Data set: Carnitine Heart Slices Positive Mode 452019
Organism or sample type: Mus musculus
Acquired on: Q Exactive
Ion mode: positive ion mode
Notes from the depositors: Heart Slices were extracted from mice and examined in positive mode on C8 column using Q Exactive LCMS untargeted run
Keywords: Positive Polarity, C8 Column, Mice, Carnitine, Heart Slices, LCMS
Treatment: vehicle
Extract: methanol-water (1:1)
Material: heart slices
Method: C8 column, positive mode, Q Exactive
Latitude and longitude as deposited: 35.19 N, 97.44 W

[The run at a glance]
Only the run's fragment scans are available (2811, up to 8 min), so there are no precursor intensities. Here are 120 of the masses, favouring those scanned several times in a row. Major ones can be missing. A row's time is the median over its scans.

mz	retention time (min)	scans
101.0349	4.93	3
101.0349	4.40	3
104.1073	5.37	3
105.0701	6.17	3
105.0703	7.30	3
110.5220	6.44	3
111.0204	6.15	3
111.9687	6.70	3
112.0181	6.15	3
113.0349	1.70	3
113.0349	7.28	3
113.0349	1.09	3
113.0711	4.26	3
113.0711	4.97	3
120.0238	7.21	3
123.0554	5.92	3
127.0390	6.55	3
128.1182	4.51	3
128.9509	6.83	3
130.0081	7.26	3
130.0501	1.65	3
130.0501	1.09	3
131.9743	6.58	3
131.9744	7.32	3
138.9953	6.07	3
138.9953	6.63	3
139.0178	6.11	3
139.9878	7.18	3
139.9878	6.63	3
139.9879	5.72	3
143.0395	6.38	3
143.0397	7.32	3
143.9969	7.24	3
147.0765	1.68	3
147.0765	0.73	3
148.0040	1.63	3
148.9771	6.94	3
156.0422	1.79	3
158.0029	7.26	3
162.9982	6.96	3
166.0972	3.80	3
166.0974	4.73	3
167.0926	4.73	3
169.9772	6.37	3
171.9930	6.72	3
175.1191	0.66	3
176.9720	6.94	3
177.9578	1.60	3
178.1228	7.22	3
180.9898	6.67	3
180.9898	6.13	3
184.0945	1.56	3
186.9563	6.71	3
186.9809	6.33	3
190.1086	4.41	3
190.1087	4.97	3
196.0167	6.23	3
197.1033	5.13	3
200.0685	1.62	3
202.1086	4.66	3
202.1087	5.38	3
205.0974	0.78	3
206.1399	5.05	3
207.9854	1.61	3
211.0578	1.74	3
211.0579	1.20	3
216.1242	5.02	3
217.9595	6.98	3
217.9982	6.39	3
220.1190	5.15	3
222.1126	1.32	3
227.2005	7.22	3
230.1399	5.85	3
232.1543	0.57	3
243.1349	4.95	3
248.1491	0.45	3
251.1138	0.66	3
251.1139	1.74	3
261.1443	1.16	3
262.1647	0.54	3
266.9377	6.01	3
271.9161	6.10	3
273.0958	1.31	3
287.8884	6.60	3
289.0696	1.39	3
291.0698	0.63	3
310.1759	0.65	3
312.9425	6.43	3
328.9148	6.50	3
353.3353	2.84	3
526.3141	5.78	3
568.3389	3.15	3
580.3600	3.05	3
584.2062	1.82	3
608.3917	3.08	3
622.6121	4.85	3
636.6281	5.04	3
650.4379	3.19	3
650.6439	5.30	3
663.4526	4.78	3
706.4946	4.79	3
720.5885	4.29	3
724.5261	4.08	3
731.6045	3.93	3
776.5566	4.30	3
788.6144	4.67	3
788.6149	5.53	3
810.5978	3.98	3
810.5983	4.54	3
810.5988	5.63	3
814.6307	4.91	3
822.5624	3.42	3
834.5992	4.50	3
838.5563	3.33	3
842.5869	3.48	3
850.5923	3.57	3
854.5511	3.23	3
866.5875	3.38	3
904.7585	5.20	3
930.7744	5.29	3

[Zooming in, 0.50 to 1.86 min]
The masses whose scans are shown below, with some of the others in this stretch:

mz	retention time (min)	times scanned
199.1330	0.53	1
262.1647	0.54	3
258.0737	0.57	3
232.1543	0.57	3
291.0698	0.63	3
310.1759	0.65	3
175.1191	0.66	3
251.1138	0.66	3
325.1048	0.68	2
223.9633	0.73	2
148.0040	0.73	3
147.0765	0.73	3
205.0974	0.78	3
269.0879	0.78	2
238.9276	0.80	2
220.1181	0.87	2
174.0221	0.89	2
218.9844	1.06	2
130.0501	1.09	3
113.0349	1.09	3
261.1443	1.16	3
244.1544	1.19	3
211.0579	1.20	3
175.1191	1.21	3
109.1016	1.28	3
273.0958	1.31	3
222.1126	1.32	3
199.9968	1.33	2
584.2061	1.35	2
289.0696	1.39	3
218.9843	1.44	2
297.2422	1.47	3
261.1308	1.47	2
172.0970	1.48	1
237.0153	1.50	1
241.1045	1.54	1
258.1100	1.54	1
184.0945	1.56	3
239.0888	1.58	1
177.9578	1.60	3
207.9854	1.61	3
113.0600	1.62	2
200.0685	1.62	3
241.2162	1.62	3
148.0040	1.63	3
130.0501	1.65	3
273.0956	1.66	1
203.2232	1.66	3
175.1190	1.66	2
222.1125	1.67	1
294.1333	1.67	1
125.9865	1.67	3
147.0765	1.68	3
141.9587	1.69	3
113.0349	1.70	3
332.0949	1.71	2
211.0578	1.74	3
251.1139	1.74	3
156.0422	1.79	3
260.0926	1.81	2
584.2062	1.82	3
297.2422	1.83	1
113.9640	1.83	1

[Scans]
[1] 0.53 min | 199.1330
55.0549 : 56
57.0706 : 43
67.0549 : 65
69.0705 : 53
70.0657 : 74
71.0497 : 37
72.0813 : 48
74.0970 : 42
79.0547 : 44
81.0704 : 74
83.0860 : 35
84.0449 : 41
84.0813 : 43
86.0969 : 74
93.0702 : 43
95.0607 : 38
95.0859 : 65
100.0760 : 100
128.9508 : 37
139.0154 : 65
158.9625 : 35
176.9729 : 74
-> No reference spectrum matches. Formula: undetermined. Small ions: 95.0859 C7H11+, 93.0702 C7H9+, 83.0860 C6H11+, 81.0704 C6H9+, 79.0547 C6H7+, 74.0970 C4H12N+, 71.0497 C4H7O+, 69.0705 C5H9+, 67.0549 C5H7+, 57.0706 C4H9+, 55.0549 C4H7+.

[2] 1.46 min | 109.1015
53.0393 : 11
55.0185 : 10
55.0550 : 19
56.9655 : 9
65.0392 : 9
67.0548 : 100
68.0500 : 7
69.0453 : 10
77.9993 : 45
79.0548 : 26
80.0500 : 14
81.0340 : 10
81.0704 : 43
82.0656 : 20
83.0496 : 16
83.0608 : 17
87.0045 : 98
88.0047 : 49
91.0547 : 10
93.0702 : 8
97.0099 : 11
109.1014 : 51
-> Best ion formula, uncertain: C8H13+. This scan alone may not settle the call.

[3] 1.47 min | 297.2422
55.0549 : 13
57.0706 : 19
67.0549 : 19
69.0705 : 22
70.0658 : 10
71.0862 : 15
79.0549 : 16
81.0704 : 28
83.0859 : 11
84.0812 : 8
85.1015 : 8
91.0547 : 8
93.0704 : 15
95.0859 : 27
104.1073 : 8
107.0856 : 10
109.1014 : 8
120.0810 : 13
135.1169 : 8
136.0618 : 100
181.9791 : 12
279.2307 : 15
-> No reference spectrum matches. Formula: undetermined. Small ions: 135.1169 C10H15+, 109.1014 C8H13+, 107.0856 C8H11+, 104.1073 C5H14NO+, 95.0859 C7H11+, 93.0704 C7H9+, 91.0547 C7H7+, 85.1015 C6H13+, 84.0812 C5H10N+, 83.0859 C6H11+, 81.0704 C6H9+, 79.0549 C6H7+, 71.0862 C5H11+, 70.0658 C4H8N+, 69.0705 C5H9+, 67.0549 C5H7+, 57.0706 C4H9+, 55.0549 C4H7+.

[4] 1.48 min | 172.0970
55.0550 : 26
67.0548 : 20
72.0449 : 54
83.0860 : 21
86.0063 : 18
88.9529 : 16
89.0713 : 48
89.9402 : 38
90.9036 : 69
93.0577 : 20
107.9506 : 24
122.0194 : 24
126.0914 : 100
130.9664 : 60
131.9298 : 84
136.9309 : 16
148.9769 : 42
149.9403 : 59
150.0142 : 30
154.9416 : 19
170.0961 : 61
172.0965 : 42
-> Ion formula C8H14NO3+; adduct and structure open. This scan alone may not settle the call. Some main peaks are unassigned, so the spectrum may be mixed.

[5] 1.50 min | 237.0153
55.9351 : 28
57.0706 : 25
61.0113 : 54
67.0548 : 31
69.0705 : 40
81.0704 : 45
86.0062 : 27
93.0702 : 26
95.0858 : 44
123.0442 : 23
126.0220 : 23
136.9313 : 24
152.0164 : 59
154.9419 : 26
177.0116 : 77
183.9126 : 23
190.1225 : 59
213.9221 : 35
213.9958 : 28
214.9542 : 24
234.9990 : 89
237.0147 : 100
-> Ion formula C10H9N2OS2+; adduct and structure open. This scan alone may not settle the call.

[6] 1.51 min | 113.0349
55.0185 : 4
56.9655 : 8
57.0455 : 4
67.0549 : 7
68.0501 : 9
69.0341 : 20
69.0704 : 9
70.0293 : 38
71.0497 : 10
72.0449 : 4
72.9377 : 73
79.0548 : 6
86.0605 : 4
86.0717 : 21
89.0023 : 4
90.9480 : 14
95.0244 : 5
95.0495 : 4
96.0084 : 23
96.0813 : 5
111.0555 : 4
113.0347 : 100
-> Ion formula C4H5N2O2+; adduct and structure open.

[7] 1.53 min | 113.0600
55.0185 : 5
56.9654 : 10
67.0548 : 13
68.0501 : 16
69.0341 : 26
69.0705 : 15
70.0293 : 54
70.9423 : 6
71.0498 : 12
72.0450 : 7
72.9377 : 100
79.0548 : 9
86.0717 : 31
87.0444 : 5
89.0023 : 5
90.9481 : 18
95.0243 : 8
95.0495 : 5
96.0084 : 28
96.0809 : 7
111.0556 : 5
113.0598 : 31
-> Best ion formula, uncertain: C6H9O2+. May be an in-source fragment.

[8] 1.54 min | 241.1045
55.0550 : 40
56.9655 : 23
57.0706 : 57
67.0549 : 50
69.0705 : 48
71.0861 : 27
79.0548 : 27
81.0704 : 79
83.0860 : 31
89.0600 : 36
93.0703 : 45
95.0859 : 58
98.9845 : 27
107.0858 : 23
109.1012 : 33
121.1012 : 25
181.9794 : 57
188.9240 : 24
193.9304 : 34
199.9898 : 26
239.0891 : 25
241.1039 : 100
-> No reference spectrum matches. Formula: undetermined. Small ions: 109.1012 C8H13+, 95.0859 C7H11+, 89.0600 C4H9O2+, 83.0860 C6H11+, 81.0704 C6H9+, 79.0548 C6H7+, 71.0861 C5H11+, 69.0705 C5H9+, 67.0549 C5H7+, 57.0706 C4H9+, 55.0550 C4H7+.

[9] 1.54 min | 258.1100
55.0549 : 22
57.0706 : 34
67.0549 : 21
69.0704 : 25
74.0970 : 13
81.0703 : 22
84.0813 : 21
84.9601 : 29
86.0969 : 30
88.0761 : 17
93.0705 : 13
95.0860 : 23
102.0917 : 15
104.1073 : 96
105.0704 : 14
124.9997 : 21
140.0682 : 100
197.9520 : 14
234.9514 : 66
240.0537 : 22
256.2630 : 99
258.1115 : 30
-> Ion formula C8H21NO6P+; adduct and structure open. Confidence 0.94. Class: Glycerophospholipids.
Peak formulas, by exact mass: 258.1115 precursor | 124.9997 C2H6O4P+ (C6H15NO2 lost) | 105.0704 C8H9+ | 104.1073 C5H14NO+ (C3H7O5P lost) | 102.0917 C5H12NO+ (C3H9O5P lost) | 95.0860 C7H11+ | 93.0705 C7H9+ | 88.0761 C4H10NO+ (C4H11O5P lost) | 86.0969 C5H12N+ (C3H9O6P lost) | 84.0813 C5H10N+ | 81.0703 C6H9+ | 74.0970 C4H12N+ (C4H9O6P lost) | 69.0704 C5H9+ | 67.0549 C5H7+ | 57.0706 C4H9+ | 55.0549 C4H7+

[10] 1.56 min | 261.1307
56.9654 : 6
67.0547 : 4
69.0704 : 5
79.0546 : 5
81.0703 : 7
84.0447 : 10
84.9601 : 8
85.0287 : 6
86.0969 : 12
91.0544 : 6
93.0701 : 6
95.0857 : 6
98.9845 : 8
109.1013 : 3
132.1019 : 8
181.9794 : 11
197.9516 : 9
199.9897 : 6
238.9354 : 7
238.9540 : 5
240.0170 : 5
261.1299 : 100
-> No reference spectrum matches. Formula: undetermined. Small ions: 109.1013 C8H13+, 95.0857 C7H11+, 93.0701 C7H9+, 91.0544 C7H7+, 86.0969 C5H12N+, 84.0447 C4H6NO+, 81.0703 C6H9+, 79.0546 C6H7+, 69.0704 C5H9+, 67.0547 C5H7+.

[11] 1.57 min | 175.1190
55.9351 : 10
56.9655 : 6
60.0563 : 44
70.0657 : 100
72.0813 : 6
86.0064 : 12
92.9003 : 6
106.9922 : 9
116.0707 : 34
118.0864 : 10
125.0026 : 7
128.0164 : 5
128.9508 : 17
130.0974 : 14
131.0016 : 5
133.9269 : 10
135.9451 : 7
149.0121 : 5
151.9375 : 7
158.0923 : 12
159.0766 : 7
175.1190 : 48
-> [M+H]+ of C6H14N4O2, probably Arginine, NC(N)=NCCCC(N)C(=O)O. Confidence 0.80. Class: Carboxylic acids and derivatives.
Structure candidates for C6H14N4O2 [M+H]+, most likely first: Arginine, NC(N)=NCCCC(N)C(=O)O: 0.80 | something else: 0.20
Peak formulas, by exact mass: 175.1190 precursor | 158.0923 C6H12N3O2+ (NH3 lost) | 130.0974 C5H12N3O+ (CH3NO lost) | 118.0864 C5H12NO2+ (*CCCC(N)C(=O)O) | 116.0707 C5H10NO2+ (*CCCC(N)C(=O)O) | 72.0813 C4H10N+ (C2H5N3O2 lost) | 70.0657 C4H8N+ (C2H7N3O2 lost)

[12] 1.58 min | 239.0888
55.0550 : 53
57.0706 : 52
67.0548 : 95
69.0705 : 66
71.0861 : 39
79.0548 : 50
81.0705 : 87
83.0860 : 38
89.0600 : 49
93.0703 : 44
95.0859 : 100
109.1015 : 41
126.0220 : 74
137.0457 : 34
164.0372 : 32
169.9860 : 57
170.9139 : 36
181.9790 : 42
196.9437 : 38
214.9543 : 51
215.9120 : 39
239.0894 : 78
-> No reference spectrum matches. Formula: undetermined. Small ions: 109.1015 C8H13+, 95.0859 C7H11+, 93.0703 C7H9+, 89.0600 C4H9O2+, 83.0860 C6H11+, 81.0705 C6H9+, 79.0548 C6H7+, 71.0861 C5H11+, 69.0705 C5H9+, 67.0548 C5H7+, 57.0706 C4H9+, 55.0550 C4H7+.

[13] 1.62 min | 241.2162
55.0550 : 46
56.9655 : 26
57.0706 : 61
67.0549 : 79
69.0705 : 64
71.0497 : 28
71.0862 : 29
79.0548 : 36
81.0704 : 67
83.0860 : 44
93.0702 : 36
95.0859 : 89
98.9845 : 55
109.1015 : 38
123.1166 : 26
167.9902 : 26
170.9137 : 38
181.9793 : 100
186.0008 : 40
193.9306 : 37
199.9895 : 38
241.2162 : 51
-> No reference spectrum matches. Formula: undetermined. Small ions: 123.1166 C9H15+, 109.1015 C8H13+, 95.0859 C7H11+, 83.0860 C6H11+, 81.0704 C6H9+, 71.0862 C5H11+, 71.0497 C4H7O+, 69.0705 C5H9+, 67.0549 C5H7+, 57.0706 C4H9+, 55.0550 C4H7+.

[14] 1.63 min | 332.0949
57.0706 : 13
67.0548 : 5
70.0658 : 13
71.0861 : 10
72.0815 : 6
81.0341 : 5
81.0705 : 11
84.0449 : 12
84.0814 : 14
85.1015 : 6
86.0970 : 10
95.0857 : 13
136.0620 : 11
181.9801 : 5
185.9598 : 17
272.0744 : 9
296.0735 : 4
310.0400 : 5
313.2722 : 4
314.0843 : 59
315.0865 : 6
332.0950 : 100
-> Best ion formula, uncertain: C11H19NNaO9+. This scan alone may not settle the call. Confidence 0.74.
Peak formulas, by exact mass: 332.0950 precursor | 314.0843 C11H17NNaO8+ (H2O lost) | 272.0744 C9H15NNaO7+ (C2H4O2 lost) | 95.0857 C7H11+ | 86.0970 C5H12N+ | 85.1015 C6H13+ | 84.0814 C5H10N+ | 84.0449 C4H6NO+ | 81.0705 C6H9+ | 81.0341 C5H5O+ | 72.0815 C4H10N+ | 71.0861 C5H11+ | 70.0658 C4H8N+ | 67.0548 C5H7+ | 57.0706 C4H9+

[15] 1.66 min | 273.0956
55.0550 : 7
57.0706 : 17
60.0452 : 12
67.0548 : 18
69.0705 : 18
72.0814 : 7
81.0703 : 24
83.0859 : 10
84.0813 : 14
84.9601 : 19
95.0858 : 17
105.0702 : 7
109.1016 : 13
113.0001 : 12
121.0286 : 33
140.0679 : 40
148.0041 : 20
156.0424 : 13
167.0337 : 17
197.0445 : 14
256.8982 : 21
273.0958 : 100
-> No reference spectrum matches. Formula: undetermined. Small ions: 109.1016 C8H13+, 105.0702 C8H9+, 95.0858 C7H11+, 84.0813 C5H10N+, 83.0859 C6H11+, 81.0703 C6H9+, 72.0814 C4H10N+, 69.0705 C5H9+, 67.0548 C5H7+, 60.0452 C2H6NO+, 57.0706 C4H9+, 55.0550 C4H7+.

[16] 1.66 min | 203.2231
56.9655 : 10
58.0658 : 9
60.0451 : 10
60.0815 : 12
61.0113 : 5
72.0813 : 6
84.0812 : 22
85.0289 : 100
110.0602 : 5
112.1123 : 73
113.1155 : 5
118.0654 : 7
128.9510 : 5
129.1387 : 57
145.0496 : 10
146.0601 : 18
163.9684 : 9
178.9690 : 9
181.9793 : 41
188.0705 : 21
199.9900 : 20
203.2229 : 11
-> Ion formula C10H27N4+; adduct and structure open. Some main peaks are unassigned, so the spectrum may be mixed.

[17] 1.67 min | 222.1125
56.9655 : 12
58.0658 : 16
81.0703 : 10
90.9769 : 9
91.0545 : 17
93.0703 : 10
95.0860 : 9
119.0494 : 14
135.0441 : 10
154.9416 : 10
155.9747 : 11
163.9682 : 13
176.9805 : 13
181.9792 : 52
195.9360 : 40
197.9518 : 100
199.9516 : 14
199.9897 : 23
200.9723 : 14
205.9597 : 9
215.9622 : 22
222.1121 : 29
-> Ion formula C12H16NO3+; adduct and structure open. This scan alone may not settle the call. Some main peaks are unassigned, so the spectrum may be mixed.

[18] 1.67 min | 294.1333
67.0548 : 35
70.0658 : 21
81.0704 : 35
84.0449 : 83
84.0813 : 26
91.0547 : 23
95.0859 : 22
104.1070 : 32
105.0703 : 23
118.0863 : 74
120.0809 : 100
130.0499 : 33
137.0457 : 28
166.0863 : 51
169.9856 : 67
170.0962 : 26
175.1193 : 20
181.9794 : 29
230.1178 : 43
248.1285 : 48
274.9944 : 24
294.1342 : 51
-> Best ion formula, uncertain: C15H20NO5+. Confidence 0.69.
Structure candidates for C15H19NO5 [M+H]+, most likely first: 6-[(1-carboxy-2-phenylethyl)amino]-6-oxohexanoic acid, O=C(O)CCCCC(=O)NC(Cc1ccccc1)C(=O)O (in silico): 0.09 | something else: 0.91
Peak formulas, by exact mass: 294.1342 precursor | 248.1285 C14H18NO3+ (CH2O2 lost) | 230.1178 C14H16NO2+ (CH2O2 + H2O lost) | 170.0962 C12H12N+ (C3H8O5 lost) | 166.0863 C9H12NO2+ (C6H8O3 lost) | 137.0457 C4H9O5+ (C11H11N lost) | 130.0499 C5H8NO3+ (C10H12O2 lost) | 120.0809 C8H10N+ (C7H10O5 lost) | 118.0863 C5H12NO2+ (C10H8O3 lost) | 105.0703 C8H9+ (C7H11NO5 lost) | 104.1070 C5H14NO+ (C10H6O4 lost) | 95.0859 C7H11+ (C8H9NO5 lost) | 91.0547 C7H7+ | 84.0813 C5H10N+ | 84.0449 C4H6NO+ | 81.0704 C6H9+ | 70.0658 C4H8N+ | 67.0548 C5H7+

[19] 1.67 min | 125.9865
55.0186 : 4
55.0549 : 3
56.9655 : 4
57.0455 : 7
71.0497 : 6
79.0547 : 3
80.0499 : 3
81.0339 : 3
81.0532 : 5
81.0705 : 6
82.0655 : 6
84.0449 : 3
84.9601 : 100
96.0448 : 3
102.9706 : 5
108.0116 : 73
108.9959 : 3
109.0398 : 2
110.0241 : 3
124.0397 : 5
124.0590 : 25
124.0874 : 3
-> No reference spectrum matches. Formula: undetermined.

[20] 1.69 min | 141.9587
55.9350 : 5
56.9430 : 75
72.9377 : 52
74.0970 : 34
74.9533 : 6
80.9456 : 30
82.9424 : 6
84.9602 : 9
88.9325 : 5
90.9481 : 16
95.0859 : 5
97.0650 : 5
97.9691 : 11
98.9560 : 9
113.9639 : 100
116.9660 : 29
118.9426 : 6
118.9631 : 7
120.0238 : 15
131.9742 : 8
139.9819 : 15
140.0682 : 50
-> Probably not a sample metabolite as such: iron adduct ion, FeC3H4NO2+. Confidence 0.97.

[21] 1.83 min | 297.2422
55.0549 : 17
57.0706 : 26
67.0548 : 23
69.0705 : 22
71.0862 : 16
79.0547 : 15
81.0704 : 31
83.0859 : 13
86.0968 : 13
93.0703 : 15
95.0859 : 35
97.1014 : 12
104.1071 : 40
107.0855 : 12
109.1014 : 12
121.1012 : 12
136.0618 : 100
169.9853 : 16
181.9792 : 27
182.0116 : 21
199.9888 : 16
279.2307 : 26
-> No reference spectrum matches. Formula: undetermined. Small ions: 121.1012 C9H13+, 109.1014 C8H13+, 107.0855 C8H11+, 104.1071 C5H14NO+, 97.1014 C7H13+, 95.0859 C7H11+, 93.0703 C7H9+, 86.0968 C5H12N+, 83.0859 C6H11+, 81.0704 C6H9+, 79.0547 C6H7+, 71.0862 C5H11+, 69.0705 C5H9+, 67.0548 C5H7+, 57.0706 C4H9+, 55.0549 C4H7+.

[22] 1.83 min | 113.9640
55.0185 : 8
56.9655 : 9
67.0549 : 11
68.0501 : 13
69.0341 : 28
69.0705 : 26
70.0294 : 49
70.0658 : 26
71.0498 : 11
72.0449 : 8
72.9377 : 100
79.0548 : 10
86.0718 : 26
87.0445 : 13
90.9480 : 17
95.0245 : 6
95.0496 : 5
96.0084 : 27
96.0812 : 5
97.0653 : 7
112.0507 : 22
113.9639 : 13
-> Probably not a sample metabolite as such: iron adduct ion, FeC2H4NO+. This scan alone may not settle the call. Confidence 0.95.

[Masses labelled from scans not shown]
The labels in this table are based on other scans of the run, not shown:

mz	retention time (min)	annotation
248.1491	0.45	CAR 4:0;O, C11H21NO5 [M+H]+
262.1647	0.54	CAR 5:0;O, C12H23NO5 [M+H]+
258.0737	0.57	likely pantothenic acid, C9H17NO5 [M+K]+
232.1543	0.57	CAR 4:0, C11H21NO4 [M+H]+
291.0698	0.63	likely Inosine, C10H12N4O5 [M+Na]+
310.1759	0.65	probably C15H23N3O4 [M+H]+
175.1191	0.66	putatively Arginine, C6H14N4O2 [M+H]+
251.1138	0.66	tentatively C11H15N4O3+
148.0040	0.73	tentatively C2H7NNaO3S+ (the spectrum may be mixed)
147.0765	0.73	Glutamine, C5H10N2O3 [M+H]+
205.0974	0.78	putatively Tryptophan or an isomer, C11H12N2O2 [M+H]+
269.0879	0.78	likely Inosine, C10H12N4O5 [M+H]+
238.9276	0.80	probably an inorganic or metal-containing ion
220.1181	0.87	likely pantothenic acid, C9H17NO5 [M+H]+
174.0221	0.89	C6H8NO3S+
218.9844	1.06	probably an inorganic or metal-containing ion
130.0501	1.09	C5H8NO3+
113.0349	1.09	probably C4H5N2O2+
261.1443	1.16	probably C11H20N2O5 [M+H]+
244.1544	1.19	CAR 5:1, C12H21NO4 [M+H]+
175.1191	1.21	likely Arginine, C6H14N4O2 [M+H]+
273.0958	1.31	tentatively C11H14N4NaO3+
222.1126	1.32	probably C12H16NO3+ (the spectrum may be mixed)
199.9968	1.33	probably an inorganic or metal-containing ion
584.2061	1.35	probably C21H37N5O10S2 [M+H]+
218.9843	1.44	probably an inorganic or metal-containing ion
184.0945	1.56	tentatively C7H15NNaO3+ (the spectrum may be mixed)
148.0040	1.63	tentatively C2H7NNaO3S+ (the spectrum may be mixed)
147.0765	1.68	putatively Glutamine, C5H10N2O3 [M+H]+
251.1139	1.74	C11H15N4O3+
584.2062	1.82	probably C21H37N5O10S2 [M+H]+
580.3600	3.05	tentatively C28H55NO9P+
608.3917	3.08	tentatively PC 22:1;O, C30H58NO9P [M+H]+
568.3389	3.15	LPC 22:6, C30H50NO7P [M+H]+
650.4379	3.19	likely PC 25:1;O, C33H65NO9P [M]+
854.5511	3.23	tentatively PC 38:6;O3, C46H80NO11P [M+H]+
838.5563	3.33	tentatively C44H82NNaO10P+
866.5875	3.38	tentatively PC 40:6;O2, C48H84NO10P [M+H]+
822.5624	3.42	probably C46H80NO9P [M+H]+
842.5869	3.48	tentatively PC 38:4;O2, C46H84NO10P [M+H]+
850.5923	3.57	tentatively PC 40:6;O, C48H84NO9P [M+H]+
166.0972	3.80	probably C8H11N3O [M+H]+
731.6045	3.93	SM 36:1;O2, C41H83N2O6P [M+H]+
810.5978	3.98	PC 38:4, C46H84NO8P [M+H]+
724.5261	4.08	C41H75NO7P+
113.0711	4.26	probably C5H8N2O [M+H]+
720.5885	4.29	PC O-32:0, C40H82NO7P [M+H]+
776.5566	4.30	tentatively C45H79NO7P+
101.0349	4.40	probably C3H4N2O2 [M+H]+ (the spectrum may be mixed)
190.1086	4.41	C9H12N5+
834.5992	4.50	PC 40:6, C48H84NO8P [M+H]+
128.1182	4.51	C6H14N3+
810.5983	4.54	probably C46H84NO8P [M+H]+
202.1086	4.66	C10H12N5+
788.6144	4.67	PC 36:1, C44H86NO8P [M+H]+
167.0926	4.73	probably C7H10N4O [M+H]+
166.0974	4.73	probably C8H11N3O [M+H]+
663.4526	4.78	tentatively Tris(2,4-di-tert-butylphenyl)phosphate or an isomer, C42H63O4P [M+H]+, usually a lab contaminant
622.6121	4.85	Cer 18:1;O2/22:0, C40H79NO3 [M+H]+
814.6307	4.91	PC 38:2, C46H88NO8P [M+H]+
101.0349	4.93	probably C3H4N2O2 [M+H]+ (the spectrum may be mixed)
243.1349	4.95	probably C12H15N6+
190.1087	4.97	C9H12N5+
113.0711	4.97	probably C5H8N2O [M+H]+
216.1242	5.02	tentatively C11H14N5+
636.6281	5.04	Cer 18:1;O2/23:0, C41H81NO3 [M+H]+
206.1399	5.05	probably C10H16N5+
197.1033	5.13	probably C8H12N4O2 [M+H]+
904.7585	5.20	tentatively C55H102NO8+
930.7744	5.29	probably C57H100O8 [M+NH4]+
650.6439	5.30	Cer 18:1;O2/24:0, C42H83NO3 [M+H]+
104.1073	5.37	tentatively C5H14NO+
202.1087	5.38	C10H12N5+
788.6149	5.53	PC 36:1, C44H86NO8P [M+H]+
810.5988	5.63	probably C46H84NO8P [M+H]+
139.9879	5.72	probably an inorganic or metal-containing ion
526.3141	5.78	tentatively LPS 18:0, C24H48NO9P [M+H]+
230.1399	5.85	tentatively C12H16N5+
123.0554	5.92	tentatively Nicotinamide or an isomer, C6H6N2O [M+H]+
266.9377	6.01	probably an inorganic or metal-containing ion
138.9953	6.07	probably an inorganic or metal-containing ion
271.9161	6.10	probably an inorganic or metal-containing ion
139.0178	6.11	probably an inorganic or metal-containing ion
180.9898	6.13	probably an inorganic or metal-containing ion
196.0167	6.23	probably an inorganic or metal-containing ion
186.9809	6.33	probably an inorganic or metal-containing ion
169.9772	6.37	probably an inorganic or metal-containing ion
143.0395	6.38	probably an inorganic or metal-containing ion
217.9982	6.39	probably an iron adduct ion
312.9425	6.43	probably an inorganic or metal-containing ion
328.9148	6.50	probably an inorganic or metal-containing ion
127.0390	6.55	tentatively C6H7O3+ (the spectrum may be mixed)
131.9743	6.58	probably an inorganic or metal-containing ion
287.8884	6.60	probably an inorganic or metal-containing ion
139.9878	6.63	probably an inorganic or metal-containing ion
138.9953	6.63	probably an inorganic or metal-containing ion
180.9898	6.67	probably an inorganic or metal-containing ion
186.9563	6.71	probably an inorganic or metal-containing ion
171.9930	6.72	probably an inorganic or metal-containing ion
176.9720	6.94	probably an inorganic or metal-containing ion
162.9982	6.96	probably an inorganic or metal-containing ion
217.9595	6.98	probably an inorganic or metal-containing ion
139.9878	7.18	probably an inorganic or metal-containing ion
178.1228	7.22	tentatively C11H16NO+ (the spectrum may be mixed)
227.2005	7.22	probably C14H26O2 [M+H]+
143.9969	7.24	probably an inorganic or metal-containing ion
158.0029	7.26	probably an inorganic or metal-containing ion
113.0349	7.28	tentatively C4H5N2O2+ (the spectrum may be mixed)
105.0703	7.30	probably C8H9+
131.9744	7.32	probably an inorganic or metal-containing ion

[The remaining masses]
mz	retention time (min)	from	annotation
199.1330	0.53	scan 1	no label
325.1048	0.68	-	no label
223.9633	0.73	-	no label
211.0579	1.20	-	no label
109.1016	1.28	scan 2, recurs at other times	tentatively C8H13+ (perhaps background, or a peak's tail)
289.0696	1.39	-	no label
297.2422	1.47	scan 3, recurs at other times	no label (perhaps background, or a peak's tail)
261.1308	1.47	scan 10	no label
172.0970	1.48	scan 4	probably C8H14NO3+ (the spectrum may be mixed)
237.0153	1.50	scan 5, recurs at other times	probably C10H9N2OS2+ (perhaps background, or a peak's tail)
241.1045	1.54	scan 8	no label
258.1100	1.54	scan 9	C8H21NO6P+
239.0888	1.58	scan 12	no label
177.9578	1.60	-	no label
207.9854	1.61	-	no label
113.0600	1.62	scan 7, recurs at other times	tentatively C6H9O2+ (perhaps background, or a peak's tail)
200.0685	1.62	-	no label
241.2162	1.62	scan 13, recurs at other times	no label (perhaps background, or a peak's tail)
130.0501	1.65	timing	probably [M+H-NH3]+ of the molecule that gives 147.0765 (putatively Glutamine)
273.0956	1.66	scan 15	no label
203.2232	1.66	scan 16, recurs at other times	probably C10H27N4+ (the spectrum may be mixed) (perhaps background, or a peak's tail)
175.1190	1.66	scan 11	likely Arginine, C6H14N4O2 [M+H]+
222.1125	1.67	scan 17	probably C12H16NO3+ (the spectrum may be mixed)
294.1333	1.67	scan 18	tentatively C15H20NO5+
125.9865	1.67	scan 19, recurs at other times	no label (perhaps background, or a peak's tail)
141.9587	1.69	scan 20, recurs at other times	probably an iron adduct ion (perhaps background, or a peak's tail)
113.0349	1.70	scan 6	probably C4H5N2O2+
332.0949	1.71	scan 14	tentatively C11H19NNaO9+
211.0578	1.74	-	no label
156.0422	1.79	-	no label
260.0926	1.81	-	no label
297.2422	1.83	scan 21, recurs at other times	no label (perhaps background, or a peak's tail)
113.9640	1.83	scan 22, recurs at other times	probably an iron adduct ion (perhaps background, or a peak's tail)
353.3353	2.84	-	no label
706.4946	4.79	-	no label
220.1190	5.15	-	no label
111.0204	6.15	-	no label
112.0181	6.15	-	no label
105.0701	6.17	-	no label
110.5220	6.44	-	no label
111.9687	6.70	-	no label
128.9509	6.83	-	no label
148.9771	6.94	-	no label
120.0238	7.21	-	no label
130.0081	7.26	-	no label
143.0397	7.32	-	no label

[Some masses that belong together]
- At 1.68 min, 2 masses probably come from one molecule, putatively Glutamine (C5H10N2O3): 147.0765 [M+H]+ and 130.0501 [M+H-NH3]+.